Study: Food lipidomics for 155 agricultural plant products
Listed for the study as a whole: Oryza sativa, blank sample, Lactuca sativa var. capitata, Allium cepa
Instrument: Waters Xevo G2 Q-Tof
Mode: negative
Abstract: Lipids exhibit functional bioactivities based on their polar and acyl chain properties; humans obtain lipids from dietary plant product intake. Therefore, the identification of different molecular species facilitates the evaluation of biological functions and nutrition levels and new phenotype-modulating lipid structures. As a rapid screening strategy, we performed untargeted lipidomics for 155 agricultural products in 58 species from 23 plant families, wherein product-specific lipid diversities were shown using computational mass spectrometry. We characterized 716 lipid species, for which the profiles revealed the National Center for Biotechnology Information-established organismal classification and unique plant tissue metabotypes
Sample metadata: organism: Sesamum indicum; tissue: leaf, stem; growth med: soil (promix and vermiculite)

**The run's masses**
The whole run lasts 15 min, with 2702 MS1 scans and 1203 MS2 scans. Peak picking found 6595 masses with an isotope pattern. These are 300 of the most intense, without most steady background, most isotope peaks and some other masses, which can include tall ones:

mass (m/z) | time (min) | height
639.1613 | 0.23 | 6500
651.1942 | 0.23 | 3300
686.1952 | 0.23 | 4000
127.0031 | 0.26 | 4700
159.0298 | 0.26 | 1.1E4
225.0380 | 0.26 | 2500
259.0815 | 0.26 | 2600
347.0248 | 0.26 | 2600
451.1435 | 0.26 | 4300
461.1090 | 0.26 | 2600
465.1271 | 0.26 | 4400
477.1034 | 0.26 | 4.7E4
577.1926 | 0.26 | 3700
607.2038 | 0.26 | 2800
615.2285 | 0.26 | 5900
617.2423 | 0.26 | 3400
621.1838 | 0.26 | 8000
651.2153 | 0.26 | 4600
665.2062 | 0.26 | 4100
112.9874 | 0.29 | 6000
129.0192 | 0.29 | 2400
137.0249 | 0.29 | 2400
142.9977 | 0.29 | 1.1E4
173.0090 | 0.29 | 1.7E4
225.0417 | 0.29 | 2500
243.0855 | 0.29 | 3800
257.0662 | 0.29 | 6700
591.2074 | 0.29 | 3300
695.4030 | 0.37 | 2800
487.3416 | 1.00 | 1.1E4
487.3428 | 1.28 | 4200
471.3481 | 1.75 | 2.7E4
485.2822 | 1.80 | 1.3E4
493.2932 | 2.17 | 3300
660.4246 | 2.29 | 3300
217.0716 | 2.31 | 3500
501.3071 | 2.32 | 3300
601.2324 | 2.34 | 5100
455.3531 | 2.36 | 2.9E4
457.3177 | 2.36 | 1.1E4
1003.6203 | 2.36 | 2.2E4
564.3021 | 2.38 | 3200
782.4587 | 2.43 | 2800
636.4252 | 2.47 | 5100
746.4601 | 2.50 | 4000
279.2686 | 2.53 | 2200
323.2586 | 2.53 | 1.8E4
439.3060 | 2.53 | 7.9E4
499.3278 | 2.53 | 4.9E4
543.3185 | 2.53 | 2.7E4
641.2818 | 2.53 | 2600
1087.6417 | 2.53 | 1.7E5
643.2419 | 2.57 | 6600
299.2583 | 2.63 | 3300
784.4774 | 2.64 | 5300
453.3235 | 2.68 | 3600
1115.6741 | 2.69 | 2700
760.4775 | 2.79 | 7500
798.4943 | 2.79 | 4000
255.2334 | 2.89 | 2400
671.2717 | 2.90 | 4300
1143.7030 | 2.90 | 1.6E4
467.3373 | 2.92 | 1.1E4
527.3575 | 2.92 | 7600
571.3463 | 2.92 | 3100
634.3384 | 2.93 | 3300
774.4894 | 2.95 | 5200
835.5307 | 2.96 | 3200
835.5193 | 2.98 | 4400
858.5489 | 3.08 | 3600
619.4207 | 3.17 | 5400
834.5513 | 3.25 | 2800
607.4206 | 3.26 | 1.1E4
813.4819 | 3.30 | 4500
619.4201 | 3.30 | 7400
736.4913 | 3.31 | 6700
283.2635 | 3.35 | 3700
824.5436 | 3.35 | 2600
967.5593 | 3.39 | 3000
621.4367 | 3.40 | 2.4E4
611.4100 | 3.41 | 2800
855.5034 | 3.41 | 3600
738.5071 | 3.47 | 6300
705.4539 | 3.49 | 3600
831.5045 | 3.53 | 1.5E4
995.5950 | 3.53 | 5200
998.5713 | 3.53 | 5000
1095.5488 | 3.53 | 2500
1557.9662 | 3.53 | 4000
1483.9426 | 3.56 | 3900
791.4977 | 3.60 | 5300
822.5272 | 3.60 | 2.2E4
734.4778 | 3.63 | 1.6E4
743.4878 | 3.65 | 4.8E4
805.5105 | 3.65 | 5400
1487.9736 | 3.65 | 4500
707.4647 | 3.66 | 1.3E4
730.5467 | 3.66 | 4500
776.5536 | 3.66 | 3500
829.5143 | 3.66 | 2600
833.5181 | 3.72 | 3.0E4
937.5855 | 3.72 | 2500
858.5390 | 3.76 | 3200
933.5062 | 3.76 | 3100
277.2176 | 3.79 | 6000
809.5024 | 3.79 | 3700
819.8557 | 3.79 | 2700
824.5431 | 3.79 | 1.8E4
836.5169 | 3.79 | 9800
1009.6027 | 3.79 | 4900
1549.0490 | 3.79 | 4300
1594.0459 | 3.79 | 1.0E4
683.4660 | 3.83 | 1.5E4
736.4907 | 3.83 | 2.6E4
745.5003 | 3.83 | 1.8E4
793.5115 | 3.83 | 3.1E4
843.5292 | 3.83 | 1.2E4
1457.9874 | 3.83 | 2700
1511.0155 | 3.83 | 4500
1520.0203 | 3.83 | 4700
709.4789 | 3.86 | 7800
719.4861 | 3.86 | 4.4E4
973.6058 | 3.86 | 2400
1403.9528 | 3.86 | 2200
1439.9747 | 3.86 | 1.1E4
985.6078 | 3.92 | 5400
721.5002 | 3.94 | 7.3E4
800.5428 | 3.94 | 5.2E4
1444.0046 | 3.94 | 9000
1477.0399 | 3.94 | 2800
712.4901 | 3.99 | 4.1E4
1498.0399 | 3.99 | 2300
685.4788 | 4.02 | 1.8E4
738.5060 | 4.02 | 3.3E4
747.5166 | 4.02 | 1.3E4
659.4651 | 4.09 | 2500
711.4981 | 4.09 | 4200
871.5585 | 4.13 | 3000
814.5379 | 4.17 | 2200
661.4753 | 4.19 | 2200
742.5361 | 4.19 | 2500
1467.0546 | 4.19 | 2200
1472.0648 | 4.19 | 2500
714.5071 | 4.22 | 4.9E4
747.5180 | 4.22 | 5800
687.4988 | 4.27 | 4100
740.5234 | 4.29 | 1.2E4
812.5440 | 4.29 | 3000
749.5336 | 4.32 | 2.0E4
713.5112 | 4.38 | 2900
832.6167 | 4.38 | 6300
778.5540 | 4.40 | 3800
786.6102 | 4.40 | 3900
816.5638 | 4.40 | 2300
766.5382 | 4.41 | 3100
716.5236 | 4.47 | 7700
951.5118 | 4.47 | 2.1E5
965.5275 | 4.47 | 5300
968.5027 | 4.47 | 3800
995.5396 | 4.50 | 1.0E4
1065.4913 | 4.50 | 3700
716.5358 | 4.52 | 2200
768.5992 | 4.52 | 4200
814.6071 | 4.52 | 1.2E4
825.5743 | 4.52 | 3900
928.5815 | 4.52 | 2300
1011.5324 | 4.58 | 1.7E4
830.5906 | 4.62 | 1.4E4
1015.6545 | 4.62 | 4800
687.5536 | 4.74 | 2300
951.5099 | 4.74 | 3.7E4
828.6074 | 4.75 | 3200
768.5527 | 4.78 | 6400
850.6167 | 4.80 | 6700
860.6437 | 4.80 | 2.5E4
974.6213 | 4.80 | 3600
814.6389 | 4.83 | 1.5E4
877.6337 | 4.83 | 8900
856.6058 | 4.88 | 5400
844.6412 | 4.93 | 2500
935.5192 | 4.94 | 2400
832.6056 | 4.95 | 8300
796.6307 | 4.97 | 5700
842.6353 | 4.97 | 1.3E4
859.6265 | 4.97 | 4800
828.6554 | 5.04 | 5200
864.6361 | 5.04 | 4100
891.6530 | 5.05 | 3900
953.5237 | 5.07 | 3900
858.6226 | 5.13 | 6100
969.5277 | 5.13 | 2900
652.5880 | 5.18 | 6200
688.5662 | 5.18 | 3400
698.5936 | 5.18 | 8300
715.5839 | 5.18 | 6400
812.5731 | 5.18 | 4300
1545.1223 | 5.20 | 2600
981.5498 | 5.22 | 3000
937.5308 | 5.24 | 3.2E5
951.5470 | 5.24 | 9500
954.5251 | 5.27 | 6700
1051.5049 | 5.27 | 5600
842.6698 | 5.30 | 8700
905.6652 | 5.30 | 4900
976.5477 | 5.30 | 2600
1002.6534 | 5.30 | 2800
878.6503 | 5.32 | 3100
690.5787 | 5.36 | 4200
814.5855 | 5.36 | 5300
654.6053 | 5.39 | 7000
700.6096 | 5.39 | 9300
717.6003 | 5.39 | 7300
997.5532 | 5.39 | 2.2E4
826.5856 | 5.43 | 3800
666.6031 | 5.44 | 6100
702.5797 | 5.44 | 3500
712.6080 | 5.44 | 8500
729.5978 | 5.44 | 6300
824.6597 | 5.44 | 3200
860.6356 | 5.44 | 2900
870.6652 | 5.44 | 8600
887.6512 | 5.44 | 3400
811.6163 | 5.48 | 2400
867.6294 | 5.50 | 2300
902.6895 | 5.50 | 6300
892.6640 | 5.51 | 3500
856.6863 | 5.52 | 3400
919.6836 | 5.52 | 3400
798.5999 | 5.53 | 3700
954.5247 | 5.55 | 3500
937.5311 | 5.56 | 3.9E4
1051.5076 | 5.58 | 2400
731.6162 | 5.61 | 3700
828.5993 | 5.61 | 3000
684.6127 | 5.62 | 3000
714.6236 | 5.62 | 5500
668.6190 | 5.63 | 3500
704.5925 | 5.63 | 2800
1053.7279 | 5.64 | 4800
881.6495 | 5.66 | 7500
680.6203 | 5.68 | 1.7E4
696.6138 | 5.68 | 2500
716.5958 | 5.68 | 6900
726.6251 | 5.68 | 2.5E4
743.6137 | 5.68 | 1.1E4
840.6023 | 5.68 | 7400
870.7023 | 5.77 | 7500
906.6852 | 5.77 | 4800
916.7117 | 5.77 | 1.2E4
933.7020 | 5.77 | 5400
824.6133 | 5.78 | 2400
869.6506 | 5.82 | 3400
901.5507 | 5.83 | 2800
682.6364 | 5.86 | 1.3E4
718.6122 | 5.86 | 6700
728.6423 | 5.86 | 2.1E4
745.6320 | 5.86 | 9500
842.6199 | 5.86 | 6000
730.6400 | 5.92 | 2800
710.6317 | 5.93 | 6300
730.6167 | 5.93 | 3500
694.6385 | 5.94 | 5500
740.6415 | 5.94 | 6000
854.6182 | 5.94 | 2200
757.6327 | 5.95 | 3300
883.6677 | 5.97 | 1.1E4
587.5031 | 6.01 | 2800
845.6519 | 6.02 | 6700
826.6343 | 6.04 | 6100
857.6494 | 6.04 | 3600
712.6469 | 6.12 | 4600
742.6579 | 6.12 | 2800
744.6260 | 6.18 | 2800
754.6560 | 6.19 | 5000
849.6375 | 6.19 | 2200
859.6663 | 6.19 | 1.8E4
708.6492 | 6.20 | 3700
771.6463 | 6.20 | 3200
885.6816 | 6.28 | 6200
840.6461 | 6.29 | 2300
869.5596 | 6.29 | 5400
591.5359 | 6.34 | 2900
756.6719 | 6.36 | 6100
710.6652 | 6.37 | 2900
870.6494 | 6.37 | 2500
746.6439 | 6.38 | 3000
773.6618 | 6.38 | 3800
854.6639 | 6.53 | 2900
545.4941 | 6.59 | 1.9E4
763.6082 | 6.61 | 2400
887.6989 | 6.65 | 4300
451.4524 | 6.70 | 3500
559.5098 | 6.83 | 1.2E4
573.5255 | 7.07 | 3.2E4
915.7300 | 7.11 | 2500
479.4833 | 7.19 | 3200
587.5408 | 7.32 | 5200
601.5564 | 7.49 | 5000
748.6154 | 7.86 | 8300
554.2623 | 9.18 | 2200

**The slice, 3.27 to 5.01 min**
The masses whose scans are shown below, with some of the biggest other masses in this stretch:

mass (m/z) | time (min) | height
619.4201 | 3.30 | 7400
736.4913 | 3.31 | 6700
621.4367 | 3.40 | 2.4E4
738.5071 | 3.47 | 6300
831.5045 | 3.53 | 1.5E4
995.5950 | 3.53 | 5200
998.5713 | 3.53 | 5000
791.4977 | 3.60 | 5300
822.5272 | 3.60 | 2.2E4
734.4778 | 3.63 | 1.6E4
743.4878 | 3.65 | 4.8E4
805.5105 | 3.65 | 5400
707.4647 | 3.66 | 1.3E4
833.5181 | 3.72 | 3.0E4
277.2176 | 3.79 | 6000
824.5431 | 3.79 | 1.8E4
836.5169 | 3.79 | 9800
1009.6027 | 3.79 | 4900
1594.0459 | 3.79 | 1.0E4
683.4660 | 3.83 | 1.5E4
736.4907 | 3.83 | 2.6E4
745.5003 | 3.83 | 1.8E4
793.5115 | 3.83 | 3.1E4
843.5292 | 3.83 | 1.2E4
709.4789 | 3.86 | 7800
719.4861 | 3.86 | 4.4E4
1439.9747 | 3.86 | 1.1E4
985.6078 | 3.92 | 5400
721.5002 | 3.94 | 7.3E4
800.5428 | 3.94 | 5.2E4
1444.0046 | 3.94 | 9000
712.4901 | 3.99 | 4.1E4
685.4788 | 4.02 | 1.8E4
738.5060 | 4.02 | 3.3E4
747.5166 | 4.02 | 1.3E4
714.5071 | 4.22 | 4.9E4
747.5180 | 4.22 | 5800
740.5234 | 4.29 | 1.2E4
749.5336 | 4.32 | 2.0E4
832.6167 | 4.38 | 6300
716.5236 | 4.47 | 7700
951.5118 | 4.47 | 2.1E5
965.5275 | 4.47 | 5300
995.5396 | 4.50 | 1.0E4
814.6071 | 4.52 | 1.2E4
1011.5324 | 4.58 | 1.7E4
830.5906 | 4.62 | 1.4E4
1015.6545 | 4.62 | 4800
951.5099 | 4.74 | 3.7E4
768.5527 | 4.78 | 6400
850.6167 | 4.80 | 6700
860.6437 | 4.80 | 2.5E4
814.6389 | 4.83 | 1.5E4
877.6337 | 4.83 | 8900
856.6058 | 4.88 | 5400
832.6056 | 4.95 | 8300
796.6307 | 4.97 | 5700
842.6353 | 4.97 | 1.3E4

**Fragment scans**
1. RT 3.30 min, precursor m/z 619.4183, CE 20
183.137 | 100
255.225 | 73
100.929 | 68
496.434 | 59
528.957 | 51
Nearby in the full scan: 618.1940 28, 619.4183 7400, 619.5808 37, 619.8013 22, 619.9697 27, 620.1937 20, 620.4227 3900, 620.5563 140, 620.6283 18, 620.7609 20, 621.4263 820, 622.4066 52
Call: Ion formula probably C36H59O8-. This scan alone may not settle the call. Some main peaks are unassigned, so the spectrum may be mixed.

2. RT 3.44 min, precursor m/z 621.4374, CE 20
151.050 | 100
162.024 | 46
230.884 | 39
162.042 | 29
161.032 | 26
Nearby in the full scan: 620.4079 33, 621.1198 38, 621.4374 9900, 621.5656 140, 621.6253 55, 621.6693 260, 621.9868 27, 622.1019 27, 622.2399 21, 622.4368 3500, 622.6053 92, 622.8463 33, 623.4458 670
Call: Ion formula probably C36H61O8-. This scan alone may not settle the call. Some main peaks are unassigned, so the spectrum may be mixed.

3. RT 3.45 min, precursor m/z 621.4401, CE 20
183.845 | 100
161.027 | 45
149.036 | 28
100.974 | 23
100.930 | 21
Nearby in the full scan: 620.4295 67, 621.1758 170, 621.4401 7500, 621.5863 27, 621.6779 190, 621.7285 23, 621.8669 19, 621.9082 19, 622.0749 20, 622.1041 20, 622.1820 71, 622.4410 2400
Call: Ion formula probably C36H61O8-. This scan alone may not settle the call. Some main peaks are unassigned, so the spectrum may be mixed.

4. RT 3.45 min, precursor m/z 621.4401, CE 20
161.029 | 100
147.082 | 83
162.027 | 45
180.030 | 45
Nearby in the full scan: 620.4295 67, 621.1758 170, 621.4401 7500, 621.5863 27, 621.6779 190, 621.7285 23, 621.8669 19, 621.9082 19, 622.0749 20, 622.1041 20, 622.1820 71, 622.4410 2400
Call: Ion formula probably C36H61O8-. This scan alone may not settle the call. Some main peaks are unassigned, so the spectrum may be mixed.

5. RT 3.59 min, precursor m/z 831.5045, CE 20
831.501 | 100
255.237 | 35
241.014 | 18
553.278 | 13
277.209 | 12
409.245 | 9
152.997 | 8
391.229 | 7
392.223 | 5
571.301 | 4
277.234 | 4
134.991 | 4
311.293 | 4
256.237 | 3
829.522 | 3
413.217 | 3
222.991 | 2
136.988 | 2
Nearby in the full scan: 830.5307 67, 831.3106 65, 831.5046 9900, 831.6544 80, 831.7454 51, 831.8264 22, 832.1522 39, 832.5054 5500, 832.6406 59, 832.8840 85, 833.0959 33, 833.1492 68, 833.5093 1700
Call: Ion formula probably C43H76O13P-. Confidence 0.88. Likely class: Glycerophospholipids.
Peak assignments: 831.501 C43H76O13P- (precursor) | 571.301 C29H48O9P- | 553.278 C25H46O11P- | 413.217 C21H33O8- | 409.245 C19H37O9- | 391.229 C26H31O3- | 311.293 C20H39O2- | 152.997 C3H6O5P-

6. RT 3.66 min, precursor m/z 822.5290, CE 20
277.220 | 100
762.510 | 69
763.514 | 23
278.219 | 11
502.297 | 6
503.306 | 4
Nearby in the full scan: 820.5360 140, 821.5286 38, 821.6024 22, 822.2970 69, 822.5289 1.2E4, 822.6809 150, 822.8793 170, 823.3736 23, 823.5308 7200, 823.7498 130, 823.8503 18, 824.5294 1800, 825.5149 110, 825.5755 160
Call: The ion is C45H77NO10P-.

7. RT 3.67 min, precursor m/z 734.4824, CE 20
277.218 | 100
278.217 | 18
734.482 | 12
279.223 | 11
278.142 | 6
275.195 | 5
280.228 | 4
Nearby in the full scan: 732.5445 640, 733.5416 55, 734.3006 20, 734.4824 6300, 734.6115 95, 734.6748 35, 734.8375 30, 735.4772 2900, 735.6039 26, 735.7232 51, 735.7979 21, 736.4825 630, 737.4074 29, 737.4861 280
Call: Probably PE 36:6, C41H70NO8P, as [M-H]-. Confidence 0.85.
Peak assignments: 734.482 C41H69NO8P- (precursor) | 277.218 C18H29O2-

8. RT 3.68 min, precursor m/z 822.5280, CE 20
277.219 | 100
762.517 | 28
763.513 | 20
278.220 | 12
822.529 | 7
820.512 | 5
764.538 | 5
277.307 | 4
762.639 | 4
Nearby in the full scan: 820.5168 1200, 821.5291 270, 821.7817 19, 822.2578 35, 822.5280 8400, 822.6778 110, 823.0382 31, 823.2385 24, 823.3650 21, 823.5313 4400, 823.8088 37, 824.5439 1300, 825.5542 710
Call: A weak lead: PC 36:6, C44H76NO8P, [M+HCOO]-. Confidence 0.60.
Peak assignments: 822.529 C45H77NO10P- (precursor) | 277.219 C18H29O2-

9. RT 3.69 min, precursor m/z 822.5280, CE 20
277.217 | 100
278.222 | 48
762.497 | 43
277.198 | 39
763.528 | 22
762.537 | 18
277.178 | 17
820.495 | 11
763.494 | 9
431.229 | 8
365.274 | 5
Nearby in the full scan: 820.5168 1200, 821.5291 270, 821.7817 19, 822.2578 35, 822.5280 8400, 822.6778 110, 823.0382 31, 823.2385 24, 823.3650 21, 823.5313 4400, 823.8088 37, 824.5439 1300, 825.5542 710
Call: A weak lead: PC 36:6, C44H76NO8P, [M+HCOO]-. Confidence 0.61.
Peak assignments: 763.528 C44H76O8P- (loss of CHNO2) | 763.494 C43H72O9P- (loss of C2H5NO) | 277.217 C18H29O2- | 277.198 C21H25- | 277.178 C17H25O3-

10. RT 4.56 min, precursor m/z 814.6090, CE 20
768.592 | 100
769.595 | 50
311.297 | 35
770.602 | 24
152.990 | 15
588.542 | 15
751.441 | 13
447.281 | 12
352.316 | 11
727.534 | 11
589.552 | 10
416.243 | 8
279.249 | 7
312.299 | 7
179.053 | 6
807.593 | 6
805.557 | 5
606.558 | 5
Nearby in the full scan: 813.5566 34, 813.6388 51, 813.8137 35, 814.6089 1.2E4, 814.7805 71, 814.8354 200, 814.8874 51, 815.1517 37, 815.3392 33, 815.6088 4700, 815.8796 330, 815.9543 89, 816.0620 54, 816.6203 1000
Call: Ion formula probably C45H84NO11-. Confidence 0.74. Likely class: Sphingolipids.
Peak assignments: 768.592 C44H82NO9- (loss of CH2O2) | 727.534 C41H75O10- (loss of C4H9NO) | 589.552 C39H73O3- | 416.243 C24H34NO5- | 311.297 C20H39O2-

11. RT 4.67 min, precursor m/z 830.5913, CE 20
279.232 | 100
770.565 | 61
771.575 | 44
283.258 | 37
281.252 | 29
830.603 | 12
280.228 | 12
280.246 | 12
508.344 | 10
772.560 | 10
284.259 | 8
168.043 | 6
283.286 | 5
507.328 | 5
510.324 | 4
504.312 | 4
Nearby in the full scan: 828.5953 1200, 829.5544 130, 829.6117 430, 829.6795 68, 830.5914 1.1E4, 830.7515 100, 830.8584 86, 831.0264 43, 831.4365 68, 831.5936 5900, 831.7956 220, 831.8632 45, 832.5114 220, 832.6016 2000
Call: Ion C45H85NO10P-, likely [M+HCOO]- of C44H84NO8P; structure open. Confidence 0.95. Likely class: Glycerophospholipids.
Peak assignments: 770.565 C43H81NO8P- (loss of C2H4O2) | 507.328 C29H47O7- | 504.312 C25H47NO7P- | 280.228 C17H30NO2- | 279.232 C18H31O2- | 168.043 C4H11NO4P-

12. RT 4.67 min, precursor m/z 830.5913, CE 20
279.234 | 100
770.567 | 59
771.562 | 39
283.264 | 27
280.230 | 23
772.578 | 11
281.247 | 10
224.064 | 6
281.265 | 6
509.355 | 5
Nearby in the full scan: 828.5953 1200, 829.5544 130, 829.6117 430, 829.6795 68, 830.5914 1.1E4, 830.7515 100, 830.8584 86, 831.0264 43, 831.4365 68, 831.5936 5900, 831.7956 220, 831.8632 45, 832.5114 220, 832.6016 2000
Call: [M+HCOO]- of PC 36:2, C44H84NO8P (rule-based lipid annotation).
Peak assignments: 770.567 C43H81NO8P- (loss of C2H4O2) | 283.264 C18H35O2- | 281.247 C18H33O2- | 279.234 C18H31O2-

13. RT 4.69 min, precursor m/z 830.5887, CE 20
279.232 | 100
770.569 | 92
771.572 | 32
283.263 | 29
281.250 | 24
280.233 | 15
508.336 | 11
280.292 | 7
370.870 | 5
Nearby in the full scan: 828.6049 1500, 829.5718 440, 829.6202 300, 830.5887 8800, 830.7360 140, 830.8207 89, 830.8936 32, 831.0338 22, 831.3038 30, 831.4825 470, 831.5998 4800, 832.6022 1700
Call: phosphatidylcholine; PC 36:2; C44H84NO8P; [M+HCOO]-. Sum composition; the individual chains are not resolved.
Peak assignments: 770.569 C43H81NO8P- (loss of C2H4O2) | 283.263 C18H35O2- | 281.250 C18H33O2- | 279.232 C18H31O2-

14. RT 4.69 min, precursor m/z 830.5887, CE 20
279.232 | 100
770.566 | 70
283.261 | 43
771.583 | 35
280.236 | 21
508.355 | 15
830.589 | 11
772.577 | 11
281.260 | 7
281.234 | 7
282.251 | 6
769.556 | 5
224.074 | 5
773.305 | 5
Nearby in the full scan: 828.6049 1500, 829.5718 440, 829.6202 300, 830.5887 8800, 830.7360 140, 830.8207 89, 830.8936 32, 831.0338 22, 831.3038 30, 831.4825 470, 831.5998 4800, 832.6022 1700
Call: Ion C45H85NO10P-, likely [M+HCOO]- of C44H84NO8P; structure open. Confidence 0.97.
Peak assignments: 830.589 C45H85NO10P- (precursor) | 770.566 C43H81NO8P- (loss of C2H4O2) | 508.355 C29H51NO4P- | 279.232 C18H31O2-

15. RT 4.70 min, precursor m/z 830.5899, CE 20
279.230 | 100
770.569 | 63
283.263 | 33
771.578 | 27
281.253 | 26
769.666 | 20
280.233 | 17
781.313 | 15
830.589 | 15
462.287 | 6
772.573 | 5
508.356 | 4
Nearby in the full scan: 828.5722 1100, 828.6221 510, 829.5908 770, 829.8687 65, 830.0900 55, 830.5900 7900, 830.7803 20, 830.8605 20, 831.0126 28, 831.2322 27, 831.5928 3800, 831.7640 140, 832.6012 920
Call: Lipid: PC 18:0_18:2 (C44H84NO8P, [M+HCOO]-).
Peak assignments: 830.589 C45H85NO10P- (precursor) | 770.569 C43H81NO8P- (loss of C2H4O2) | 508.356 C29H51NO4P- | 283.263 C18H35O2-

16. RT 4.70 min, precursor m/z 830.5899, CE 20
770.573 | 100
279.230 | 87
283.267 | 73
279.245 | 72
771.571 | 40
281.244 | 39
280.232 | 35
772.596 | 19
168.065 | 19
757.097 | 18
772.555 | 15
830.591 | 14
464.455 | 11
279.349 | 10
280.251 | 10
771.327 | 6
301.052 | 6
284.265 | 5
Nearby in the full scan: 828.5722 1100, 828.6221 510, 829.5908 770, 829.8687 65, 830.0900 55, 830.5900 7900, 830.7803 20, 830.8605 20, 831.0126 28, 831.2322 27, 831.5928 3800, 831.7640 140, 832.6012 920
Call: Fragments are those of a phosphatidylcholine. Mass fits PC 18:0_18:2, C44H84NO8P, as [M+HCOO]-.
Peak assignments: 830.591 C45H85NO10P- (precursor) | 772.555 C42H79NO9P- (loss of C3H6O) | 770.573 C43H81NO8P- (loss of C2H4O2) | 168.065 C8H10NO3-

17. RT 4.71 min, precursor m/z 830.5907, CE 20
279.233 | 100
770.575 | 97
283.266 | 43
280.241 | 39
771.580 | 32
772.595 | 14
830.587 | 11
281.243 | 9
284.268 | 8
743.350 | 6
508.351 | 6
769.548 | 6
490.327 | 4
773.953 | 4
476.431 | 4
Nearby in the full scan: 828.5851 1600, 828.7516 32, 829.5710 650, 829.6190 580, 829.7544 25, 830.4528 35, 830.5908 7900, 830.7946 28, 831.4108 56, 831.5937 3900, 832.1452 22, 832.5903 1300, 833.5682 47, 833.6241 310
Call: PC 18:0_18:2, C44H84NO8P, [M+HCOO]-; phosphatidylcholine by its class-specific fragments.
Peak assignments: 830.587 C45H85NO10P- (precursor) | 490.327 C25H49NO6P- | 476.431 C27H58NO5- | 283.266 C18H35O2- | 279.233 C18H31O2-

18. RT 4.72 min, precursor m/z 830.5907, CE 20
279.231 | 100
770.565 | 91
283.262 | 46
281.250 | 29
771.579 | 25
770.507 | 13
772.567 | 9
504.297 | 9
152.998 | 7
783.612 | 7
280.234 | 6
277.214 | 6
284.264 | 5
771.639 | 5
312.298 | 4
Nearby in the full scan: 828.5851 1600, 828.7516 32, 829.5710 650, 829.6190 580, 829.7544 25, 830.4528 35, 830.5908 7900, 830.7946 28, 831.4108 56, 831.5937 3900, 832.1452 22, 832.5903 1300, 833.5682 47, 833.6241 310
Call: phosphatidylcholine; PC 36:2; C44H84NO8P; [M+HCOO]-.
Peak assignments: 770.565 C43H81NO8P- (loss of C2H4O2) | 504.297 C21H47NO10P- | 283.262 C18H35O2- | 281.250 C18H33O2- | 279.231 C18H31O2-

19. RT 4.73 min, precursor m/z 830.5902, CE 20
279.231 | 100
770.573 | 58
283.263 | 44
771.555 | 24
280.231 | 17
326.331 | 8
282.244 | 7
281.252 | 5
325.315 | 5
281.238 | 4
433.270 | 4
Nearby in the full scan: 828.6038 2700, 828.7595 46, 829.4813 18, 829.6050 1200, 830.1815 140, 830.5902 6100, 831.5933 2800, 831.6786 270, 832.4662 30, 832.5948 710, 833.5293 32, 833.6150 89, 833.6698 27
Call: PC 18:0_18:2, C44H84NO8P, [M+HCOO]-; phosphatidylcholine by its class-specific fragments. Chain lengths come from the fragments; sn-positions and double-bond positions are open.
Peak assignments: 771.555 C43H80O9P- (loss of C2H5NO) | 770.573 C43H81NO8P- (loss of C2H4O2) | 433.270 C22H42O6P- | 283.263 C18H35O2- | 282.244 C17H32NO2- | 279.231 C18H31O2-

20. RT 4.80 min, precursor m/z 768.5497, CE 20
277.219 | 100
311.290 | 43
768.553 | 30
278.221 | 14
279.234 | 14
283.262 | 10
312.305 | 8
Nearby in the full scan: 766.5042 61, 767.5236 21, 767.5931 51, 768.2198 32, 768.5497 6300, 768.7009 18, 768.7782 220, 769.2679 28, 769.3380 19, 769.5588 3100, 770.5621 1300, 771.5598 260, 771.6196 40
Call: Ion C43H79NO8P-, likely [M-H]- of C43H80NO8P; structure open. Confidence 0.96.
Peak assignments: 768.553 C43H79NO8P- (precursor) | 283.262 C18H35O2- | 279.234 C18H31O2- | 277.219 C18H29O2-

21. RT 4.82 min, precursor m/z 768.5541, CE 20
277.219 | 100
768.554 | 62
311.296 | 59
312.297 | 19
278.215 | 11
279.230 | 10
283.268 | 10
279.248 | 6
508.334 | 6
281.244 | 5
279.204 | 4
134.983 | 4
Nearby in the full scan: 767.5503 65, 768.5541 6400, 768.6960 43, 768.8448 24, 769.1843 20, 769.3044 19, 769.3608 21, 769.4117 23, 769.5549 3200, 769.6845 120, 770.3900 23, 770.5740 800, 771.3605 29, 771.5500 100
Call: phosphatidylethanolamine; PE 18:3_20:0; C43H80NO8P; [M-H]-.
Peak assignments: 768.554 C43H79NO8P- (precursor) | 311.296 C20H39O2- | 277.219 C18H29O2-

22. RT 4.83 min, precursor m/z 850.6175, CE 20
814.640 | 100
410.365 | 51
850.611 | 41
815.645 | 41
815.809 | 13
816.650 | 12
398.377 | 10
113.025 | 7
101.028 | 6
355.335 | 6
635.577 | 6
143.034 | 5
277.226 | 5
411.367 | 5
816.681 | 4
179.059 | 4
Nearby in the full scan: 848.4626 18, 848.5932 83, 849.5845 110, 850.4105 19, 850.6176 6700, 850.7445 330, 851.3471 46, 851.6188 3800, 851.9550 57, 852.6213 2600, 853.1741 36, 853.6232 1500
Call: Lipid HexCer 40:1;O4 (C46H89NO10, [M+Cl]-); chains and positions are not fixed. Confidence 0.94.
Peak assignments: 850.611 C46H89ClNO10- (precursor) | 814.640 C46H88NO10- (loss of HCl) | 635.577 C44H75O2- | 410.365 C25H48NO3- | 398.377 C28H48N- | 355.335 C26H43- | 143.034 C6H7O4- | 113.025 C5H5O3-

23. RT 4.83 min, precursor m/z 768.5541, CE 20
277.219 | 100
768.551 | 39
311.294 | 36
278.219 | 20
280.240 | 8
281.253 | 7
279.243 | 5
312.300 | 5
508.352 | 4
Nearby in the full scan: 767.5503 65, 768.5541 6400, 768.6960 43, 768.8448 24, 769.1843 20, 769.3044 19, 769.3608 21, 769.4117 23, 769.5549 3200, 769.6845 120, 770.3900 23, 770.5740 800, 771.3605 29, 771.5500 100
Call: Ion C43H79NO8P-, likely [M-H]- of C43H80NO8P; structure open. Confidence 0.95. Likely class: Glycerophospholipids.
Peak assignments: 768.551 C43H79NO8P- (precursor) | 311.294 C20H39O2- | 277.219 C18H29O2-

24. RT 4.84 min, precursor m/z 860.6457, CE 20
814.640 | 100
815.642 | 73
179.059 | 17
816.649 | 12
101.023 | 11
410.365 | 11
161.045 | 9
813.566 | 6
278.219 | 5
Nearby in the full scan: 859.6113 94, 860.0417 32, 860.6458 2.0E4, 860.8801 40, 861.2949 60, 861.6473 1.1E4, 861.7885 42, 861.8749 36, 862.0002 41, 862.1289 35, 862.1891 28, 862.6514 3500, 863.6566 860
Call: Comes out with scan 22, and the two masses fit one molecule, C46H89NO10, as [M+Cl]- there and [M+HCOO]- here. Tentative: HexCer 40:1;O4 (C46H89NO10, [M+HCOO]-).
Peak assignments: 816.649 C46H90NO10- (loss of CO2) | 814.640 C46H88NO10- (loss of CH2O2) | 410.365 C25H48NO3- | 161.045 C6H9O5-

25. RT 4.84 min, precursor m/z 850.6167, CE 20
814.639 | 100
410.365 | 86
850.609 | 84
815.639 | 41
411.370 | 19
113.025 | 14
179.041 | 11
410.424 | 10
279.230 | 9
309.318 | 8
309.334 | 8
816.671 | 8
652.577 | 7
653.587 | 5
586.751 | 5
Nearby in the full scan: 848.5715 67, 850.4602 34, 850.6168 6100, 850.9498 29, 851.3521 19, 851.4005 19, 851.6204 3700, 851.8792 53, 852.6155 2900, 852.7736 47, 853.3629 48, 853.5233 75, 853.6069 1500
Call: Lipid HexCer 40:1;O4 (C46H89NO10, [M+Cl]-); chains and positions are not fixed. Confidence 0.93.
Peak assignments: 850.609 C46H89ClNO10- (precursor) | 814.639 C46H88NO10- (loss of HCl) | 653.587 C44H77O3- | 652.577 C41H79ClNO2- | 410.365 C25H48NO3- | 309.318 C21H41O- | 279.230 C18H31O2- | 113.025 C5H5O3-

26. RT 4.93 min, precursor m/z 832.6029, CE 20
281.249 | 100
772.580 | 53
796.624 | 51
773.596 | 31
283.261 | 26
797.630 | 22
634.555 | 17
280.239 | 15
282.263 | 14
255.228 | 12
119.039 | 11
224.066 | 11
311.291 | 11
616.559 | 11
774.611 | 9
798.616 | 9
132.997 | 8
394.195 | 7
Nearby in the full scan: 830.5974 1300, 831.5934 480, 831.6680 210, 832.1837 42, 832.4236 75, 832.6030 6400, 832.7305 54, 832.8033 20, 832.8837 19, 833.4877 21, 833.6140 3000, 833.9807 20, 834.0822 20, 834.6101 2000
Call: The fragments point to phosphatidylcholine: PC 18:0_18:1, C44H86NO8P, [M+HCOO]-. Double-bond positions are not determined.
Peak assignments: 772.580 C43H83NO8P- (loss of C2H4O2) | 281.249 C18H33O2-

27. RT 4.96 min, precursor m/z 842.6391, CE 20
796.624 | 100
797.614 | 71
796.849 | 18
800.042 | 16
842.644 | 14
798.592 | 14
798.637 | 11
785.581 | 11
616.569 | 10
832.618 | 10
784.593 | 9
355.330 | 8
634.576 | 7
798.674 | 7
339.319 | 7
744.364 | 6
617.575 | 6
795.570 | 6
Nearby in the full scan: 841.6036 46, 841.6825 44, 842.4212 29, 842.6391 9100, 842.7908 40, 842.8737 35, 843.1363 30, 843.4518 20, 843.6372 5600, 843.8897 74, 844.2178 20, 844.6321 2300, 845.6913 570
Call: Ion formula probably C47H88NO11-. Confidence 0.76.
Peak assignments: 842.644 C47H88NO11- (precursor) | 797.614 C46H85O10- (loss of CH3NO) | 796.624 C46H86NO9- (loss of CH2O2) | 785.581 C44H81O11- (loss of C3H7N) | 784.593 C44H82NO10- (loss of C3H6O) | 634.576 C40H76NO4- | 616.569 C40H74NO3-

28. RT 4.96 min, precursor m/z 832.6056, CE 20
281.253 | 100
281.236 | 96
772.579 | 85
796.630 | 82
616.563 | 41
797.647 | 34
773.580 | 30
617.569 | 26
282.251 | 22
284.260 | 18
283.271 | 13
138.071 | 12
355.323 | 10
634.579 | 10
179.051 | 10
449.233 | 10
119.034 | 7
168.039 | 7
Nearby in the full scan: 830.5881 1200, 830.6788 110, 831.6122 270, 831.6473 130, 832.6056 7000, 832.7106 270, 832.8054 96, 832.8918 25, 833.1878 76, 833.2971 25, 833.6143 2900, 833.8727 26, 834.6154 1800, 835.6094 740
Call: Elutes with scan 27, and the two masses fit one molecule, C46H87NO9, as [M+HCOO]- there and [M+Cl]- here. From this scan alone: The ion is C45H87NO10P-.

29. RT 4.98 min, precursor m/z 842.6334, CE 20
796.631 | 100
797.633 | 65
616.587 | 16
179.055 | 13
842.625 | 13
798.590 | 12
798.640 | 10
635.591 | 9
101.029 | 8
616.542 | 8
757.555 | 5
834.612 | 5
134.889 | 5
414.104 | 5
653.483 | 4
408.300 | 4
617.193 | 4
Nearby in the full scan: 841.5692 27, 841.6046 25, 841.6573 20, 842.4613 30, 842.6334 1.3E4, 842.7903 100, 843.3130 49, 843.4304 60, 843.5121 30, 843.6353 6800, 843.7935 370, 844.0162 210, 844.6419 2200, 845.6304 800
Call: The ion is C47H88NO11-. Confidence 0.96.
Peak assignments: 842.625 C47H88NO11- (precursor) | 798.640 C46H88NO9- (loss of CO2) | 796.631 C46H86NO9- (loss of CH2O2) | 757.555 C46H77O8- | 653.483 C34H69O11- | 616.587 C37H78NO5- | 179.055 C6H11O6-

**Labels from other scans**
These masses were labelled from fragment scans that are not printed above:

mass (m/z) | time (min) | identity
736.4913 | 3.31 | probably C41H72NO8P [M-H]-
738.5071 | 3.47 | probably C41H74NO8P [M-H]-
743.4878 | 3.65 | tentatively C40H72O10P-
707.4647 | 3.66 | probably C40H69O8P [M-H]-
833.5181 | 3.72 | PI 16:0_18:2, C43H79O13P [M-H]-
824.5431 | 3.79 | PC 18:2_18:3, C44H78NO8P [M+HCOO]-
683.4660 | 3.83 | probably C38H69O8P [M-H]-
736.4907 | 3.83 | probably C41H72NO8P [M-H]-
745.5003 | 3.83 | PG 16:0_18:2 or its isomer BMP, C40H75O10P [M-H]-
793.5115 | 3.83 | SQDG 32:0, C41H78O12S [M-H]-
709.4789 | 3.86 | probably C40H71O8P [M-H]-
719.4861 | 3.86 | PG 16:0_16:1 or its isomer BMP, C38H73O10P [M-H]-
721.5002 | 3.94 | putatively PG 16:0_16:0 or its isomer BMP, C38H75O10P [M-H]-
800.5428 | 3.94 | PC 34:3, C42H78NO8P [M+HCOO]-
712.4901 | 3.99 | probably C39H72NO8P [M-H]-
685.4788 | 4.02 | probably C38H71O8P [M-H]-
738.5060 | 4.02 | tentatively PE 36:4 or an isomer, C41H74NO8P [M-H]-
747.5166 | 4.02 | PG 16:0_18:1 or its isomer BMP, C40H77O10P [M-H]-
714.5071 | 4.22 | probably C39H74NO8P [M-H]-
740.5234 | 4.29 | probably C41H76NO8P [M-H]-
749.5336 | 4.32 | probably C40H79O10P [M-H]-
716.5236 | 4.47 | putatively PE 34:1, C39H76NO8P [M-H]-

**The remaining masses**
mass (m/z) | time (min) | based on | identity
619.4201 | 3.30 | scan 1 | tentatively C36H59O8- (the spectrum may be mixed)
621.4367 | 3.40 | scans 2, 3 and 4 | tentatively C36H61O8- (the spectrum may be mixed)
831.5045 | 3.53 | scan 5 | tentatively C43H76O13P-
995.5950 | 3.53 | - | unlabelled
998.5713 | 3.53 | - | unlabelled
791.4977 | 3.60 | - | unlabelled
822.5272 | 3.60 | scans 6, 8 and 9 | tentatively PC 36:6, C44H76NO8P [M+HCOO]-
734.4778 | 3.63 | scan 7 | likely PE 36:6, C41H70NO8P [M-H]-
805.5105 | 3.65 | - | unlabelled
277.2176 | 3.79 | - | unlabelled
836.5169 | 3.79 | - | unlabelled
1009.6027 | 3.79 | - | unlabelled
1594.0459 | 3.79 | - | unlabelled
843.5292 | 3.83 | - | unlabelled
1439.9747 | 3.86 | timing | probably [2M-H]- of the molecule that gives 719.4861 (PG 16:0_16:1 or its isomer BMP)
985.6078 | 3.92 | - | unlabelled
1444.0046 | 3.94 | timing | probably [2M-H]- of the molecule that gives 721.5002 (putatively PG 16:0_16:0 or its isomer BMP)
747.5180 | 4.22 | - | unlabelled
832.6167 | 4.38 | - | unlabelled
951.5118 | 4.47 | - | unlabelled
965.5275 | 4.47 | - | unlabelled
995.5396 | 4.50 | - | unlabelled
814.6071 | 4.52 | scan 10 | tentatively C45H84NO11-
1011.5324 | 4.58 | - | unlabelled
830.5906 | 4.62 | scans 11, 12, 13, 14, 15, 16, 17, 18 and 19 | PC 36:2, C44H84NO8P [M+HCOO]-
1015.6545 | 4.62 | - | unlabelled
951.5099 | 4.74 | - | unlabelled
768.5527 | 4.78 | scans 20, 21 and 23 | PE 18:3_20:0, C43H80NO8P [M-H]-
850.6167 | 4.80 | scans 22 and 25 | HexCer 40:1;O4, C46H89NO10 [M+Cl]-
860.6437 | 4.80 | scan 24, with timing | probably [M+HCOO]- of the molecule that gives 850.6167 (HexCer 40:1;O4)
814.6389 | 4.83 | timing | probably [M-H]- of the molecule that gives 850.6167 (HexCer 40:1;O4)
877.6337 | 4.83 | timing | probably [M+NO3]- of the molecule that gives 850.6167 (HexCer 40:1;O4)
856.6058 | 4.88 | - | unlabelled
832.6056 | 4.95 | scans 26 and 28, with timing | PC 18:0_18:1, C44H86NO8P [M+HCOO]-, though it may just be [M+Cl]- of the molecule that gives 842.6353 (tentatively C46H87NO9)
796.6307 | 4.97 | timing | probably [M-H]- of the molecule that gives 842.6353 (tentatively C46H87NO9)
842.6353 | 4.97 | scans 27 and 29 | tentatively C47H88NO11-, which with 796.6307 fits [M+HCOO]- of C46H87NO9

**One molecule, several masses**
- At 3.86 min, 2 masses probably come from one molecule, PG 16:0_16:1 or its isomer BMP (C38H73O10P): 719.4861 [M-H]- and 1439.9747 [2M-H]-.
- At 3.94 min, 2 masses probably come from one molecule, putatively PG 16:0_16:0 or its isomer BMP (C38H75O10P): 721.5002 [M-H]- and 1444.0046 [2M-H]-.
- At 4.80 min, 4 masses probably come from one molecule, HexCer 40:1;O4 (C46H89NO10): 850.6167 [M+Cl]-, 814.6389 [M-H]-, 860.6437 [M+HCOO]- and 877.6337 [M+NO3]-.
- At 4.97 min, 2 masses probably come from one molecule, C46H87NO9: 842.6353 [M+HCOO]- and 796.6307 [M-H]-.